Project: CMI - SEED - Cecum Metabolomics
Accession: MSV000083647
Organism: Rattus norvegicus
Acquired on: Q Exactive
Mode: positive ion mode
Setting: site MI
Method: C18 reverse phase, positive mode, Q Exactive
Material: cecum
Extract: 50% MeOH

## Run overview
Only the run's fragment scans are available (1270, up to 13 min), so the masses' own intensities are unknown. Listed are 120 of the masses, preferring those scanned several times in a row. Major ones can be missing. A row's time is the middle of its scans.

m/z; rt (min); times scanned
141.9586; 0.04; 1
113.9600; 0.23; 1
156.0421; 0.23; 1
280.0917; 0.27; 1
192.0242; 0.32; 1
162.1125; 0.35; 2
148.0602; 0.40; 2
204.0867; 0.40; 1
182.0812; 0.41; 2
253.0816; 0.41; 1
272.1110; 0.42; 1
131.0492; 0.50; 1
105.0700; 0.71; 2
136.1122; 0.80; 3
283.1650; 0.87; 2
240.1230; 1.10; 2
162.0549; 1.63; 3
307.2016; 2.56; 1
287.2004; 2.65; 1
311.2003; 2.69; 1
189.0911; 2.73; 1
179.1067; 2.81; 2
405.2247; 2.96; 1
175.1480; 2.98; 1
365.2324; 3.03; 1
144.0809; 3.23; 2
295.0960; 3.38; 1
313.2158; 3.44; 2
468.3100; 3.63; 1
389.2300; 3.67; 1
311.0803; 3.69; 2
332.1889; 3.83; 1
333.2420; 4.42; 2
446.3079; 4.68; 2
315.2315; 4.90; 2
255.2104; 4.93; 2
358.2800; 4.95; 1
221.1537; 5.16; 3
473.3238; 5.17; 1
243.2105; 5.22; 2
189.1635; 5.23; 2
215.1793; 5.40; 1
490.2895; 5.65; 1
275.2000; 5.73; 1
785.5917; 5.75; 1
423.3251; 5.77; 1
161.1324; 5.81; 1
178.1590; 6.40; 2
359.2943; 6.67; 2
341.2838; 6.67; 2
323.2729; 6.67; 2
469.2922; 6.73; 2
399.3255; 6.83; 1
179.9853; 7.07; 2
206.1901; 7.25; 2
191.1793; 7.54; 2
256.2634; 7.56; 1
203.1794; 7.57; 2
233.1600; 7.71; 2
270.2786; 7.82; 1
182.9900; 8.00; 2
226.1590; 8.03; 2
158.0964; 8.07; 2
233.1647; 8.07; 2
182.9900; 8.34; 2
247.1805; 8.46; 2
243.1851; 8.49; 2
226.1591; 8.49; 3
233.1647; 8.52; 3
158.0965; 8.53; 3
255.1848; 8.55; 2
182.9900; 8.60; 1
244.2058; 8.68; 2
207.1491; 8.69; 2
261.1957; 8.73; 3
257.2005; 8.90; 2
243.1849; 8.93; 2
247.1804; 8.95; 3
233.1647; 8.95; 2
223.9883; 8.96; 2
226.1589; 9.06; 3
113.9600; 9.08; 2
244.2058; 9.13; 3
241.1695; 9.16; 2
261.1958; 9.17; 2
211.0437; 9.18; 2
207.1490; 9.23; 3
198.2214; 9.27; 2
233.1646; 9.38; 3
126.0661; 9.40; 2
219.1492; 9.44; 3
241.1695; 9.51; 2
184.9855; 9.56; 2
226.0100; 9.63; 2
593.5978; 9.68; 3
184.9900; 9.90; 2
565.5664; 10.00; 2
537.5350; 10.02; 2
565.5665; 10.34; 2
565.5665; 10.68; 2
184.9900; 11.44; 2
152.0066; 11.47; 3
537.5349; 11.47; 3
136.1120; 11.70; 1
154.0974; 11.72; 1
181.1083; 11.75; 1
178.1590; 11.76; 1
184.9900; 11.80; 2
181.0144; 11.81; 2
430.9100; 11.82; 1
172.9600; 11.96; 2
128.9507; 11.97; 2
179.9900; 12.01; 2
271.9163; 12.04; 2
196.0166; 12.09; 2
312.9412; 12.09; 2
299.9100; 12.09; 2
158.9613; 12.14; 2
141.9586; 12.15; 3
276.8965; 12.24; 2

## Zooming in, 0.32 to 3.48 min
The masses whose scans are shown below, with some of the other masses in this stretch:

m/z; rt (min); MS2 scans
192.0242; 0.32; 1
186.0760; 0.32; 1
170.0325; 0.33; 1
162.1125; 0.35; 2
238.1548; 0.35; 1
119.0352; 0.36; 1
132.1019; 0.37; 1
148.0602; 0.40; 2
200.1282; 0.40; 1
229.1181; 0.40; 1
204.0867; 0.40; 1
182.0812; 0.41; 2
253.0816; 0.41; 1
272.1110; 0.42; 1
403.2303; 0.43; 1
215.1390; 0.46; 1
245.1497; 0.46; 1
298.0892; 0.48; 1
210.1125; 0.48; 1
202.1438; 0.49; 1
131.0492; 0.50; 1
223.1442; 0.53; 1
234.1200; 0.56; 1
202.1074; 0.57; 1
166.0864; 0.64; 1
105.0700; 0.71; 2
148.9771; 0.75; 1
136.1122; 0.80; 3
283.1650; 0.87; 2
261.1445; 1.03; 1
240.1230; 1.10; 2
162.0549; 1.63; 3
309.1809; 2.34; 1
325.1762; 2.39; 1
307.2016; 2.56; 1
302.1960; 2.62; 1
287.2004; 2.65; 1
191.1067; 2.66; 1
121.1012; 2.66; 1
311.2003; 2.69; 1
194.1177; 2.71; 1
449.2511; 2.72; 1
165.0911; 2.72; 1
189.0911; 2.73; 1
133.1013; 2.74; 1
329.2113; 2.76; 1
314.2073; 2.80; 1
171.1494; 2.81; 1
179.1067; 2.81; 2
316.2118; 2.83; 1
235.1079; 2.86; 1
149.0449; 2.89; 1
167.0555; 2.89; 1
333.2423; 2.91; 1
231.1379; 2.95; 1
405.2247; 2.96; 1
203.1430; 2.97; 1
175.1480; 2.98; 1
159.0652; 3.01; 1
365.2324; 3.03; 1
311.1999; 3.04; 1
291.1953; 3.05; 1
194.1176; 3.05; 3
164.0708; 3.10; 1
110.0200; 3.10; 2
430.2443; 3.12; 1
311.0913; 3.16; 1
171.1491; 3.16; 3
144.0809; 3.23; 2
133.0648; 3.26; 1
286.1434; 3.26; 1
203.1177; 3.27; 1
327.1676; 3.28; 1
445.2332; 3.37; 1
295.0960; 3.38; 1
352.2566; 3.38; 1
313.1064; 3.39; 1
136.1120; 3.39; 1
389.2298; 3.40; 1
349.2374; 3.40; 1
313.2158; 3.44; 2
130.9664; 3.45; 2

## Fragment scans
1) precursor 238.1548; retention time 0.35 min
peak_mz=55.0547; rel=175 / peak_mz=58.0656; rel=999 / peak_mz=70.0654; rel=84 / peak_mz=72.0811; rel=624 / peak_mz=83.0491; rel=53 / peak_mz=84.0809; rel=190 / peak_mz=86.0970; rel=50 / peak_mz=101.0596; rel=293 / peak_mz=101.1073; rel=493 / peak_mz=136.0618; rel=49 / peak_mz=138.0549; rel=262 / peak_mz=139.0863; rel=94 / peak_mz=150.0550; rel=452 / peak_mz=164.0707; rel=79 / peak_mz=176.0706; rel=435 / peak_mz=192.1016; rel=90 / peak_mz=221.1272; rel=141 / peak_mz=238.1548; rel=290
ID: Fragments: 72.0811 C4H10N+, 58.0656 C3H8N+. The ion is C12H20N3O2+.

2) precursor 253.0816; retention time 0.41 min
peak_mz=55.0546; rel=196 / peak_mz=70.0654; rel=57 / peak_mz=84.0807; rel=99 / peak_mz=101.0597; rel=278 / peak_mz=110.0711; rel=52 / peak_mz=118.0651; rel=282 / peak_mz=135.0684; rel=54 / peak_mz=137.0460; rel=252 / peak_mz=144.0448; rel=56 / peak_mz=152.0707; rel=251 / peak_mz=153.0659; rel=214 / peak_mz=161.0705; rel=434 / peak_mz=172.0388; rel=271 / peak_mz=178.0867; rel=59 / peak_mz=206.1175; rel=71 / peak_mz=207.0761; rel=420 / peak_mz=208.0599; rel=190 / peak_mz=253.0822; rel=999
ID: Fragments: 207.0761 C10H11N2O3+, 161.0705 C9H9N2O+, 118.0651 C8H8N+. The ion is C11H13N2O5+.

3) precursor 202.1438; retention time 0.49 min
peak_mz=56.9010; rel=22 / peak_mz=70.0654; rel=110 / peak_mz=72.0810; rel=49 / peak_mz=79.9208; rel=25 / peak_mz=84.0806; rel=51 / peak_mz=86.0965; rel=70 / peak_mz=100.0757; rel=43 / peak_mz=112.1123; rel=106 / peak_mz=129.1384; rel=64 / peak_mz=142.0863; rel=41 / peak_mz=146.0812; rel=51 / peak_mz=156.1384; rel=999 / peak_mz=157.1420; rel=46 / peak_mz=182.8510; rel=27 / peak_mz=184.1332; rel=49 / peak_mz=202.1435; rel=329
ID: Fragments: 156.1384 C9H18NO+, 146.0812 C6H12NO3+, 112.1123 C7H14N+, 86.0965 C5H12N+, 84.0806 C5H10N+, 70.0654 C4H8N+. Ion C10H20NO3+, likely [M+H]+ of C10H19NO3; structure open. Class: Carboxylic acids and derivatives.
Chance of each structure for C10H19NO3 [M+H]+:
- CC(=O)C(C)NC(CC(C)C)C(=O)O (in silico) (8%)
- CCC(C)C(NC(C)C(C)=O)C(=O)O (in silico) (7%)
- none of these (85%)

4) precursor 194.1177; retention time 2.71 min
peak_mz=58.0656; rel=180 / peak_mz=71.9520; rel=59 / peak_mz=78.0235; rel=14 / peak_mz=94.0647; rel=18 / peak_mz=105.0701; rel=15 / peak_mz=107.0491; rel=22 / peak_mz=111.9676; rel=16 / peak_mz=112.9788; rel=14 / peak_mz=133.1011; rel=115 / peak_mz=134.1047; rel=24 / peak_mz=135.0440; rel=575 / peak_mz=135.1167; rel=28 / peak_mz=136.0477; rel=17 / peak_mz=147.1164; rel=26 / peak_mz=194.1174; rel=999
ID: Mass differences fit C3H9N to 135.0440. Assigned product ions: 135.0440 C8H7O2+, 58.0656 C3H8N+. Tentatively (4-carboxyphenyl)methyl-trimethylazanium, C[N+](C)(C)Cc1ccc(C(=O)O)cc1 (C11H16NO2, [M]+).
Chance of each structure for C11H16NO2 [M]+:
- (4-carboxyphenyl)methyl-trimethylazanium, C[N+](C)(C)Cc1ccc(C(=O)O)cc1 (55%)
- (3-carboxyphenyl)methyl-trimethylazanium, C[N+](C)(C)Cc1cccc(C(=O)O)c1 (6%)
- none of these (39%)

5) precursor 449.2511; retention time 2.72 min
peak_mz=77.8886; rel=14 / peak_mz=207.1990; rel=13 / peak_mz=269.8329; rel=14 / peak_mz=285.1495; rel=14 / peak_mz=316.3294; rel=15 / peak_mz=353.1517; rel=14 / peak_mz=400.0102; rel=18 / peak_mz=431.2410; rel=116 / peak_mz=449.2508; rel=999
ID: Mass differences fit H2O to 431.2410. Best ion formula, uncertain: C23H38NaO7+. A better scan would help confirm this.

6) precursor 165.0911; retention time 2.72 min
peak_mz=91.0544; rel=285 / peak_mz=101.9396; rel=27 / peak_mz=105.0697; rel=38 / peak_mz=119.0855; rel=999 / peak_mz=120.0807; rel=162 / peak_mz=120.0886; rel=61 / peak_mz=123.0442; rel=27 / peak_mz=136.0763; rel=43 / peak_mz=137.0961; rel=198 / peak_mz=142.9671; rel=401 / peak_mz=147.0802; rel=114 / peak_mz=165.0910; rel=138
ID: Mass differences fit H2O to 147.0802, CO to 137.0961, CH2O2 to 119.0855. Small ions: 137.0961 C9H13O+, 120.0807 C8H10N+, 119.0855 C9H11+, 91.0544 C7H7+. Possible markers: 120.0807 (phenylalanine immonium), 91.0544 (benzyl or tropylium).

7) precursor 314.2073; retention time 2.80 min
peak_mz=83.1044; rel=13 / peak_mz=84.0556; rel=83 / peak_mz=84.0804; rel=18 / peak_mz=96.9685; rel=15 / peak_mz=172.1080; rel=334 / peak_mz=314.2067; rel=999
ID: Ion C15H28N3O4+, likely [M+H]+ of C15H27N3O4; structure open.
Chance of each structure for C15H27N3O4 [M+H]+:
- CC(C)=CCCC(C(=O)O)C1CN(CC(O)CCO)C(=N)N1 (45%)
- CC(C)CC1CC(C(=O)O)C2CN(CC(O)CCO)C(=N)N12 (in silico) (3%)
- none of these (52%)

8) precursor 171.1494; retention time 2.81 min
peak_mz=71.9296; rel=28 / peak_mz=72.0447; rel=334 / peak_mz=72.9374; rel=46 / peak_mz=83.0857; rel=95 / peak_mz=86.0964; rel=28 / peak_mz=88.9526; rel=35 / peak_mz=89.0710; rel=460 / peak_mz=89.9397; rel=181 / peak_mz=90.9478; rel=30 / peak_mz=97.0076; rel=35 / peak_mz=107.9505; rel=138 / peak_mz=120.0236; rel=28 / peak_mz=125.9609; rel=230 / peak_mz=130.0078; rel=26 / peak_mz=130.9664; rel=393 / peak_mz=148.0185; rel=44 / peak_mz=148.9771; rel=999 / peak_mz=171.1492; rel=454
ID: Fragment formulas: 89.0710 C3H9N2O+, 83.0857 C6H11+, 72.0447 C3H6NO+. Best ion formula, uncertain: C9H19N2O+. Some main peaks are unassigned, so the spectrum may be mixed.

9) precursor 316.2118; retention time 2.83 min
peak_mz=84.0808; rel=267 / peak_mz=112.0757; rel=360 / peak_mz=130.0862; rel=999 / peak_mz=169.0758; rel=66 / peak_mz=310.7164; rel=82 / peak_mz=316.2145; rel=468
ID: Fragment formulas: 130.0862 C6H12NO2+, 112.0757 C6H10NO+, 84.0808 C5H10N+. Ion C16H30NO5+, likely [M+H]+ of C16H29NO5; structure open.

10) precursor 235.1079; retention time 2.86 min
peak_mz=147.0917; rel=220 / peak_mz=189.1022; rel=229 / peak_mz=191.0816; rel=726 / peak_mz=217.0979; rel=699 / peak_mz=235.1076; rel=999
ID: Mass differences fit H2O to 217.0979, CH2O2 to 189.1022. Ion C12H15N2O3+, likely [M+H]+ of C12H14N2O3; structure open. A better scan would help confirm this.

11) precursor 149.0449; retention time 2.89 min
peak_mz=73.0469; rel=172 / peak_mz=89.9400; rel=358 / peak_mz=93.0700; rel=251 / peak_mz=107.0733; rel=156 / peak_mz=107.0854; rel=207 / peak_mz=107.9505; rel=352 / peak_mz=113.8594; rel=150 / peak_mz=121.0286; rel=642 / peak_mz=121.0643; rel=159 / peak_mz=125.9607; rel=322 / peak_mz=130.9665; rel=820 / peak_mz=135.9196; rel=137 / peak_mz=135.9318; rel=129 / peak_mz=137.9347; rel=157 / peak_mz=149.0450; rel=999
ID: No confident match or formula.

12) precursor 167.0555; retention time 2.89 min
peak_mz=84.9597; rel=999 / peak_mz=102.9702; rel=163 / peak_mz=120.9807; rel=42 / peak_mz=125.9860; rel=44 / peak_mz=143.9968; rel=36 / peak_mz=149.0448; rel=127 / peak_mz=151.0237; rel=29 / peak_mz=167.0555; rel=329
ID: Mass differences fit H2O to 149.0448. Best ion formula, uncertain: C6H7N4O2+. A better scan would help confirm this. Some main peaks are unassigned, so the spectrum may be mixed.

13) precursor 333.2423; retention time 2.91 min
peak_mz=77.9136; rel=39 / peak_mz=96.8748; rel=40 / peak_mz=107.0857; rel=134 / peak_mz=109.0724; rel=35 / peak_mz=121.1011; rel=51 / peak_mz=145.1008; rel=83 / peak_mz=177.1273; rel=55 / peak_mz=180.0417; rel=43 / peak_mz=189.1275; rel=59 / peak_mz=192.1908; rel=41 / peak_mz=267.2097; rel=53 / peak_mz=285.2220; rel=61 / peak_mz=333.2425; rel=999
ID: Fragment formulas: 285.2220 C20H29O+, 189.1275 C13H17O+, 145.1008 C11H13+, 107.0857 C8H11+. Ion C21H33O3+, likely [M+H]+ of C21H32O3; structure open.
Chance of each structure for C21H32O3 [M+H]+:
- Alfaxalone, CC(=O)C1CCC2C3CCC4CC(O)CCC4(C)C3C(=O)CC12C (34%)
- CC1(C)C2=CC(=O)C3C(CCC4(C)C(O)CCC34)C2(C)CCC1O (5%)
- none of these (61%)

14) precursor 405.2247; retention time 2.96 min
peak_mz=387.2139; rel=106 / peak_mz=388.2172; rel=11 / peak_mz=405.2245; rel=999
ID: Mass differences fit H2O to 387.2139. Ion C21H34NaO6+, likely [M+Na]+ of C21H34O6; structure open.
Chance of each structure for C21H34O6 [M+Na]+:
- Sarcostin, CC(O)C1(O)CCC2(O)C3(O)CC=C4CC(O)CCC4(C)C3CC(O)C12C (16%)
- CC(O)C1(O)CCC2(O)C3CC=C4CC(O)CCC4(C)C3C(O)C2(O)C1C (3%)
- none of these (81%)

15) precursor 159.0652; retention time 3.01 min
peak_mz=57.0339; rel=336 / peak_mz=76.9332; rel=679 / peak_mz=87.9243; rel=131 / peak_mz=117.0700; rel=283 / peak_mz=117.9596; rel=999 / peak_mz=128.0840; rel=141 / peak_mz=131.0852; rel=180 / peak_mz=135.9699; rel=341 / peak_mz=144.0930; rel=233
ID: Reads as inorganic or metal-containing ion. A better scan would help confirm this.

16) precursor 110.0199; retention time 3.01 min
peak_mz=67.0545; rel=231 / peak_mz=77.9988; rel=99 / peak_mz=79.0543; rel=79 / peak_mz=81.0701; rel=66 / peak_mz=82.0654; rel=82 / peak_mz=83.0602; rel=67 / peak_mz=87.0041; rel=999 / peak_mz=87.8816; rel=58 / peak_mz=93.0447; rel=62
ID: Reads as inorganic or metal-containing ion. A better scan would help confirm this.

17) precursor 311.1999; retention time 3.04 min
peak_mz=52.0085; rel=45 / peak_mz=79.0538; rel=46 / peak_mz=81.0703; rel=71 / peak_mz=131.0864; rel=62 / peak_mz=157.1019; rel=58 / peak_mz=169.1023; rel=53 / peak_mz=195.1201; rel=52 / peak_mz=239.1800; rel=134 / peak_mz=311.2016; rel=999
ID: Best ion formula, uncertain: C21H27O2+.
Chance of each structure for C21H26O2 [M+H]+:
- C#CC1(O)CCC2C3CCc4c(C)cccc4C3C(O)CC21C (9%)
- CC12CCC3C(C=CC4=CC(=O)C5CCCC43C5)C1CCC2=O (4%)
- none of these (87%)

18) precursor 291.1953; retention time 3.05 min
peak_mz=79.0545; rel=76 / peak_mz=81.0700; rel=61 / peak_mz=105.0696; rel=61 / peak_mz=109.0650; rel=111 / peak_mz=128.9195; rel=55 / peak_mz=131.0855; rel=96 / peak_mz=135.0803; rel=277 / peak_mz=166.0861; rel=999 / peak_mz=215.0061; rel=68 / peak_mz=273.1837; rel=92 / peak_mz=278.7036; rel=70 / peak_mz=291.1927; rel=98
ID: Best ion formula, uncertain: C18H27O3+. Some main peaks are unassigned, so the spectrum may be mixed.

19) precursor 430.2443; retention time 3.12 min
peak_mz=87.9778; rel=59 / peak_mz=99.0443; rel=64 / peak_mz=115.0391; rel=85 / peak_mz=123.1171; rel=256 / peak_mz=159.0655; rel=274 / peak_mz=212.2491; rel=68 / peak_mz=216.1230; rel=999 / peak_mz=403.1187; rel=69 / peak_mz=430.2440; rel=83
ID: Fragment formulas: 216.1230 C10H18NO4+, 159.0655 C7H11O4+, 123.1171 C9H15+, 115.0391 C5H7O3+. [M+H]+ of C21H35NO8, probably COC(=O)CCC(=O)OCCN1C(C)(C)CC(OC(=O)CCC(=O)OC)CC1(C)C. Class: Carboxylic acids and derivatives.
Chance of each structure for C21H35NO8 [M+H]+:
- COC(=O)CCC(=O)OCCN1C(C)(C)CC(OC(=O)CCC(=O)OC)CC1(C)C (76%)
- none of these (24%)

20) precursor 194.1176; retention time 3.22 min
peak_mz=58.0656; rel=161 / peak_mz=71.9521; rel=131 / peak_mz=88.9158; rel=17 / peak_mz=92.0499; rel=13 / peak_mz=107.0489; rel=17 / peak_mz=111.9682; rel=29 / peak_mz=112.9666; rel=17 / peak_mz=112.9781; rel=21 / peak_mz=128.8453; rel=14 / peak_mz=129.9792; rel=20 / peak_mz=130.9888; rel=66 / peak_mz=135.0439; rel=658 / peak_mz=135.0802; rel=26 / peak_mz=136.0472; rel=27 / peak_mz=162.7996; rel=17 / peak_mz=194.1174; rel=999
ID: Mass differences fit C3H9N to 135.0439. Fragments: 135.0439 C8H7O2+, 58.0656 C3H8N+. Ion C11H16NO2+, likely [M]+ of C11H16NO2; structure open.
Chance of each structure for C11H16NO2 [M]+:
- (4-carboxyphenyl)methyl-trimethylazanium, C[N+](C)(C)Cc1ccc(C(=O)O)cc1 (48%)
- (3-carboxyphenyl)methyl-trimethylazanium, C[N+](C)(C)Cc1cccc(C(=O)O)c1 (3%)
- none of these (49%)

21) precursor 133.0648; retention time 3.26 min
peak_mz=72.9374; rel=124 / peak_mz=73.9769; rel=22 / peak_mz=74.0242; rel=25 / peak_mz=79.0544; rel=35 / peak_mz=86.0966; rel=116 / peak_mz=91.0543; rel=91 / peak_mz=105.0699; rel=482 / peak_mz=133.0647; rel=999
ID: Mass differences fit CO to 105.0699, C2H2O to 91.0543. Small ions: 105.0699 C8H9+, 91.0543 C7H7+, 86.0966 C5H12N+, 79.0544 C6H7+. Possible markers: 91.0543 (benzyl or tropylium), 86.0966 (leucine or isoleucine immonium).

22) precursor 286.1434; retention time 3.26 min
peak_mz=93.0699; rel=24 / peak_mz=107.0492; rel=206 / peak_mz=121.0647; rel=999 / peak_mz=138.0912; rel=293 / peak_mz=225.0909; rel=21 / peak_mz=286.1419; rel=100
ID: [M+H]+ of C17H19NO3, probably 3-(4-hydroxyphenyl)-N-[2-(4-hydroxyphenyl)ethyl]propanamide, O=C(CCc1ccc(O)cc1)NCCc1ccc(O)cc1. Class: Phenols.
Chance of each structure for C17H19NO3 [M+H]+:
- 3-(4-hydroxyphenyl)-N-[2-(4-hydroxyphenyl)ethyl]propanamide, O=C(CCc1ccc(O)cc1)NCCc1ccc(O)cc1 (72%)
- none of these (28%)

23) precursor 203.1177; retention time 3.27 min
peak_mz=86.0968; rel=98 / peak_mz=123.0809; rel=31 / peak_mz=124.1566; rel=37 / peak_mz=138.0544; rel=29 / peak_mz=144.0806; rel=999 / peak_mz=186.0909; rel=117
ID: Assigned ions: 186.0909 C12H12NO+, 144.0806 C10H10N+. Ion C12H15N2O+, likely [M+H]+ of C12H14N2O; structure open. Class: Indoles and derivatives.
Chance of each structure for C12H14N2O [M+H]+:
- N-Acetyltryptamine, CC(=O)NCCc1c[nH]c2ccccc12 (19%)
- none of these (81%)

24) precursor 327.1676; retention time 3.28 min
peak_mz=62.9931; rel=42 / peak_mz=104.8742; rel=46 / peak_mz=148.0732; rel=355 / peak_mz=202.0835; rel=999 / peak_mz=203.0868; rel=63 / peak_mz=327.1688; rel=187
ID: Fragment formulas: 202.0835 C10H13NNaO2+, 148.0732 C7H11NNaO+. Best ion formula, uncertain: C17H24N2NaO3+.

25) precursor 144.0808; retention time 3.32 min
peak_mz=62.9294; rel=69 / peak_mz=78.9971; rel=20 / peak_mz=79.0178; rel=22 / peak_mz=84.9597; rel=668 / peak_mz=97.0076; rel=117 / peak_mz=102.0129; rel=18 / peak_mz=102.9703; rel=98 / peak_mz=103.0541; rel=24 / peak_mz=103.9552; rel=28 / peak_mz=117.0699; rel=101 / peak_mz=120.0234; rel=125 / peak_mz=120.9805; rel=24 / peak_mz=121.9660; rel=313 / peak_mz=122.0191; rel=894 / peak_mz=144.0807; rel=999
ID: Mass differences fit HCN to 117.0699. The ion is C10H10N+. May be an in-source fragment. Some main peaks are unassigned, so the spectrum may be mixed.

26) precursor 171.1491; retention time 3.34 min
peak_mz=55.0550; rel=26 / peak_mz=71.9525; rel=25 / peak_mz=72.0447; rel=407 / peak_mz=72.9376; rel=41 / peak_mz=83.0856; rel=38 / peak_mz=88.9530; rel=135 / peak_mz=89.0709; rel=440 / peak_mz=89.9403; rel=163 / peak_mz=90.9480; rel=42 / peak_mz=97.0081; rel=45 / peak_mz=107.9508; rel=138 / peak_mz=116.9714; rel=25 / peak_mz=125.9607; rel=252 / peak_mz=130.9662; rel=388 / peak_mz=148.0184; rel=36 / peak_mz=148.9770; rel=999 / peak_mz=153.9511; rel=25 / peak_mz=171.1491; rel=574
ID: Assigned product ions: 89.0709 C3H9N2O+, 72.0447 C3H6NO+. Best ion formula, uncertain: C9H19N2O+. Some main peaks are unassigned, so the spectrum may be mixed.

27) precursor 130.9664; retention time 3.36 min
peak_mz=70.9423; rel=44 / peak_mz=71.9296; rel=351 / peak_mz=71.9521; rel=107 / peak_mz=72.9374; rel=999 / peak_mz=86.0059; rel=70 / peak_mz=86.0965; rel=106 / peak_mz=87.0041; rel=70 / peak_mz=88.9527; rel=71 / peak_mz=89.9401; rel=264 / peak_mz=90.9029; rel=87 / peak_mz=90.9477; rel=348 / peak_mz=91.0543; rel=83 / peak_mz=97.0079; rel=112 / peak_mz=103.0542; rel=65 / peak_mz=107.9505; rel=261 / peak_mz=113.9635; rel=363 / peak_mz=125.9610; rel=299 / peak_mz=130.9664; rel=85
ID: Reads as inorganic or metal-containing ion.

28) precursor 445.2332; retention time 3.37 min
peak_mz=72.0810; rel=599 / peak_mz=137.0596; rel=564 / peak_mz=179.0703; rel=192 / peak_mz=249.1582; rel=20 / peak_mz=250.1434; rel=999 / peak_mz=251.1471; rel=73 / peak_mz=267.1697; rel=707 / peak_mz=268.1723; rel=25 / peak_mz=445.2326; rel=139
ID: Peaks explained: 267.1697 C14H23N2O3+, 250.1434 C14H20NO3+. Tentatively JBIR-94, COc1cc(CCC(=O)NCCCCNC(=O)CCc2ccc(O)c(OC)c2)ccc1O (C24H32N2O6, [M+H]+). Class: Phenols.
Chance of each structure for C24H32N2O6 [M+H]+:
- JBIR-94, COc1cc(CCC(=O)NCCCCNC(=O)CCc2ccc(O)c(OC)c2)ccc1O (70%)
- none of these (30%)

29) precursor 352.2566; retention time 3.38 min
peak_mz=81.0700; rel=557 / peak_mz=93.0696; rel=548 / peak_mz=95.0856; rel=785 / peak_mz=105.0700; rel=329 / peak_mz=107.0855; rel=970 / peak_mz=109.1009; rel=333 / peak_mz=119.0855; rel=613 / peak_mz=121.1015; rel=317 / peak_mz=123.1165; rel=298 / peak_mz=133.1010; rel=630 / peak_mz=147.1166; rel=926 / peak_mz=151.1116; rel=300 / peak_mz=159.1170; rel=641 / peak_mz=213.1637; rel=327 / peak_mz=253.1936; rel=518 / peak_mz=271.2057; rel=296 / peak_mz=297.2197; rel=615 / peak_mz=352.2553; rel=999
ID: Small ions: 147.1166 C11H15+, 133.1010 C10H13+, 119.0855 C9H11+, 107.0855 C8H11+, 95.0856 C7H11+.

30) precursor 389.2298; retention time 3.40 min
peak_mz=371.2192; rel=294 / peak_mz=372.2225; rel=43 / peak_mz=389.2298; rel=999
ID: Mass differences fit H2O to 371.2192. Tentatively Arbaprostil, CCCCCC(C)(O)C=CC1C(O)CC(=O)C1CC=CCCCC(=O)O (C21H34O5, [M+Na]+). Class: Fatty Acyls.
Chance of each structure for C21H34O5 [M+Na]+:
- Arbaprostil, CCCCCC(C)(O)C=CC1C(O)CC(=O)C1CC=CCCCC(=O)O (65%)
- Prostaglandin E2 methyl ester, CCCCCC(O)C=CC1C(O)CC(=O)C1CC=CCCCC(=O)OC (4%)
- CCCCCC(O)C=CC1C(CCCCCCC(=O)O)=C(C=O)CC1O (3%)
- none of these (28%)

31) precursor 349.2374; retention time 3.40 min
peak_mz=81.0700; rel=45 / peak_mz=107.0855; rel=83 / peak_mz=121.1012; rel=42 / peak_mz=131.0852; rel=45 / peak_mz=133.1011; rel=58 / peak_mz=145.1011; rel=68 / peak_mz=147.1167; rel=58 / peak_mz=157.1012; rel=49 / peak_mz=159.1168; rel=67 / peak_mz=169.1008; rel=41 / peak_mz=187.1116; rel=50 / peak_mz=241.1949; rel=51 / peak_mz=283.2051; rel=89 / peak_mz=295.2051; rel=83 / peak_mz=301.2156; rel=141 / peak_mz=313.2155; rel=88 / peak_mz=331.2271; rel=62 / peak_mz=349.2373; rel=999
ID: Mass differences fit H2O to 331.2271, 2 H2O to 313.2155, 3 H2O to 295.2051. Tentatively Alfadolone, CC12CC(=O)C3C(CCC4CC(O)CCC43C)C1CCC2C(=O)CO (C21H32O4, [M+H]+). Class: Steroids and steroid derivatives.
Chance of each structure for C21H32O4 [M+H]+:
- Alfadolone, CC12CC(=O)C3C(CCC4CC(O)CCC43C)C1CCC2C(=O)CO (61%)
- CC(=O)C1(O)CCC2C3CCC4CC(O)CCC4(C)C3C(=O)CC21C (7%)
- CC12CCCCC1CCC1C2C2CC3(C(O)O2)C(C(=O)CO)CCC13 (5%)
- CC12CCC(O)CC1CCC1C2C(=O)CC2(C)C1CCC(=O)C2(C)O (4%)
- none of these (23%)

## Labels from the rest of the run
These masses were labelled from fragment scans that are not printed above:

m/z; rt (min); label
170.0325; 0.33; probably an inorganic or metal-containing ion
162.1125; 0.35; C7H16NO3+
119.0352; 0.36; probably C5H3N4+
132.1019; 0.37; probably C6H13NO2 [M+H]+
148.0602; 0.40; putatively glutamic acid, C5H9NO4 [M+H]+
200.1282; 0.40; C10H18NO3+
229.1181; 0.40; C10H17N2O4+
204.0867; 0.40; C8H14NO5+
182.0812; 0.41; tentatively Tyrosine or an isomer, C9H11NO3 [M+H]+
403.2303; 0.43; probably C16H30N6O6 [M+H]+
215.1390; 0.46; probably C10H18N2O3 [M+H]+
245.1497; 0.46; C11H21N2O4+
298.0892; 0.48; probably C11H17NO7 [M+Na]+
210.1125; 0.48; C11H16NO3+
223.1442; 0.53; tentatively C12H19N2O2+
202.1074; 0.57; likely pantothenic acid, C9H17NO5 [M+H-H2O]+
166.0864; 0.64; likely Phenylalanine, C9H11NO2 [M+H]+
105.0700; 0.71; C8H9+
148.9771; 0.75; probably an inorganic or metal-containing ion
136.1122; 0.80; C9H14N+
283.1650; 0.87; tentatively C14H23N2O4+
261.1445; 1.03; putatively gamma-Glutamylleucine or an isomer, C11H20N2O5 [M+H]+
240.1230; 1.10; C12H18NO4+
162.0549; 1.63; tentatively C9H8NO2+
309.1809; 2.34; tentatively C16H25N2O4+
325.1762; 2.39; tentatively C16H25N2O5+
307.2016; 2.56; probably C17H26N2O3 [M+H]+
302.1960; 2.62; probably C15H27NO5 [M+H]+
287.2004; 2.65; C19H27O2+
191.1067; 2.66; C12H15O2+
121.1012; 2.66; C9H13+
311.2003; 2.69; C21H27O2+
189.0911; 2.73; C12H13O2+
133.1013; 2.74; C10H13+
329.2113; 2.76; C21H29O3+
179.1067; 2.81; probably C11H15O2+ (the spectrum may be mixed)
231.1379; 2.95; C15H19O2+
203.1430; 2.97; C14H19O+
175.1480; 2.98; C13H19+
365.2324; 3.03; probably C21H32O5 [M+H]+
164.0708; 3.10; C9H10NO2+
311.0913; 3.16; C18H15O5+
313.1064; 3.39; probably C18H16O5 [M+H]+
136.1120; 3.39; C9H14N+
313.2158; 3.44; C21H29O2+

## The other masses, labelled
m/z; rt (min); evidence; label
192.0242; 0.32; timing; probably [M+2Na-H]+ of the molecule that gives 148.0602 (putatively glutamic acid)
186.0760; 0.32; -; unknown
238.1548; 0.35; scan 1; C12H20N3O2+
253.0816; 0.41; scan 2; C11H13N2O5+
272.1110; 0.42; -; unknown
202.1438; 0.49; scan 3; probably C10H19NO3 [M+H]+
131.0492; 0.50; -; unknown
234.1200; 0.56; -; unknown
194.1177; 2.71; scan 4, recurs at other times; tentatively (4-carboxyphenyl)methyl-trimethylazanium, C11H16NO2 [M]+, usually a lab contaminant (perhaps background, or a peak's tail)
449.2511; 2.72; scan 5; tentatively C23H38NaO7+
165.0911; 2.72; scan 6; unknown
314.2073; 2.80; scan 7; probably C15H27N3O4 [M+H]+
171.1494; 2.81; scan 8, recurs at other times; tentatively C9H19N2O+ (the spectrum may be mixed) (perhaps background, or a peak's tail)
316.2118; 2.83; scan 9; probably C16H29NO5 [M+H]+
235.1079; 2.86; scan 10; probably C12H14N2O3 [M+H]+
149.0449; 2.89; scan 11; unknown
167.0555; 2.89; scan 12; tentatively C6H7N4O2+ (the spectrum may be mixed)
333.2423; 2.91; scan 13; probably C21H32O3 [M+H]+
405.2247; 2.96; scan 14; probably C21H34O6 [M+Na]+
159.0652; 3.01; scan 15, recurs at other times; probably an inorganic or metal-containing ion (perhaps background, or a peak's tail)
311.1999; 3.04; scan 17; tentatively C21H27O2+
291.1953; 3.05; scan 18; tentatively C18H27O3+ (the spectrum may be mixed)
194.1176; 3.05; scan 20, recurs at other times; probably C11H16NO2 [M]+ (perhaps background, or a peak's tail)
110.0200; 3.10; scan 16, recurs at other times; probably an inorganic or metal-containing ion (perhaps background, or a peak's tail)
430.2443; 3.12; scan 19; likely COC(=O)CCC(=O)OCCN1C(C)(C)CC(OC(=O)CCC(=O)OC)CC1(C)C, C21H35NO8 [M+H]+, usually a lab contaminant
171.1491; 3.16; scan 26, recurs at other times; tentatively C9H19N2O+ (the spectrum may be mixed) (perhaps background, or a peak's tail)
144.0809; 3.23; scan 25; probably C10H10N+ (the spectrum may be mixed)
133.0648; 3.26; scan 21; unknown
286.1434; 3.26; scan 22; likely 3-(4-hydroxyphenyl)-N-[2-(4-hydroxyphenyl)ethyl]propanamide, C17H19NO3 [M+H]+
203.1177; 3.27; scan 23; probably C12H14N2O [M+H]+
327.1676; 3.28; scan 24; tentatively C17H24N2NaO3+
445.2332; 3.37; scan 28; tentatively JBIR-94, C24H32N2O6 [M+H]+
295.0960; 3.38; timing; probably [M+H-H2O]+ of the molecule that gives 313.1064 (C18H16O5)
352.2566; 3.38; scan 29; unknown
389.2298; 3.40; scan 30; tentatively Arbaprostil, C21H34O5 [M+Na]+
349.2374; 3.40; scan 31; tentatively Alfadolone, C21H32O4 [M+H]+
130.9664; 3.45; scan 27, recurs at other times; probably an inorganic or metal-containing ion (perhaps background, or a peak's tail)

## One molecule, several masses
- At 0.40 min, 2 masses probably come from one molecule, putatively glutamic acid (C5H9NO4): 148.0602 [M+H]+ and 192.0242 [M+2Na-H]+.
- At 3.39 min, 2 masses probably come from one molecule, C18H16O5: 313.1064 [M+H]+ and 295.0960 [M+H-H2O]+.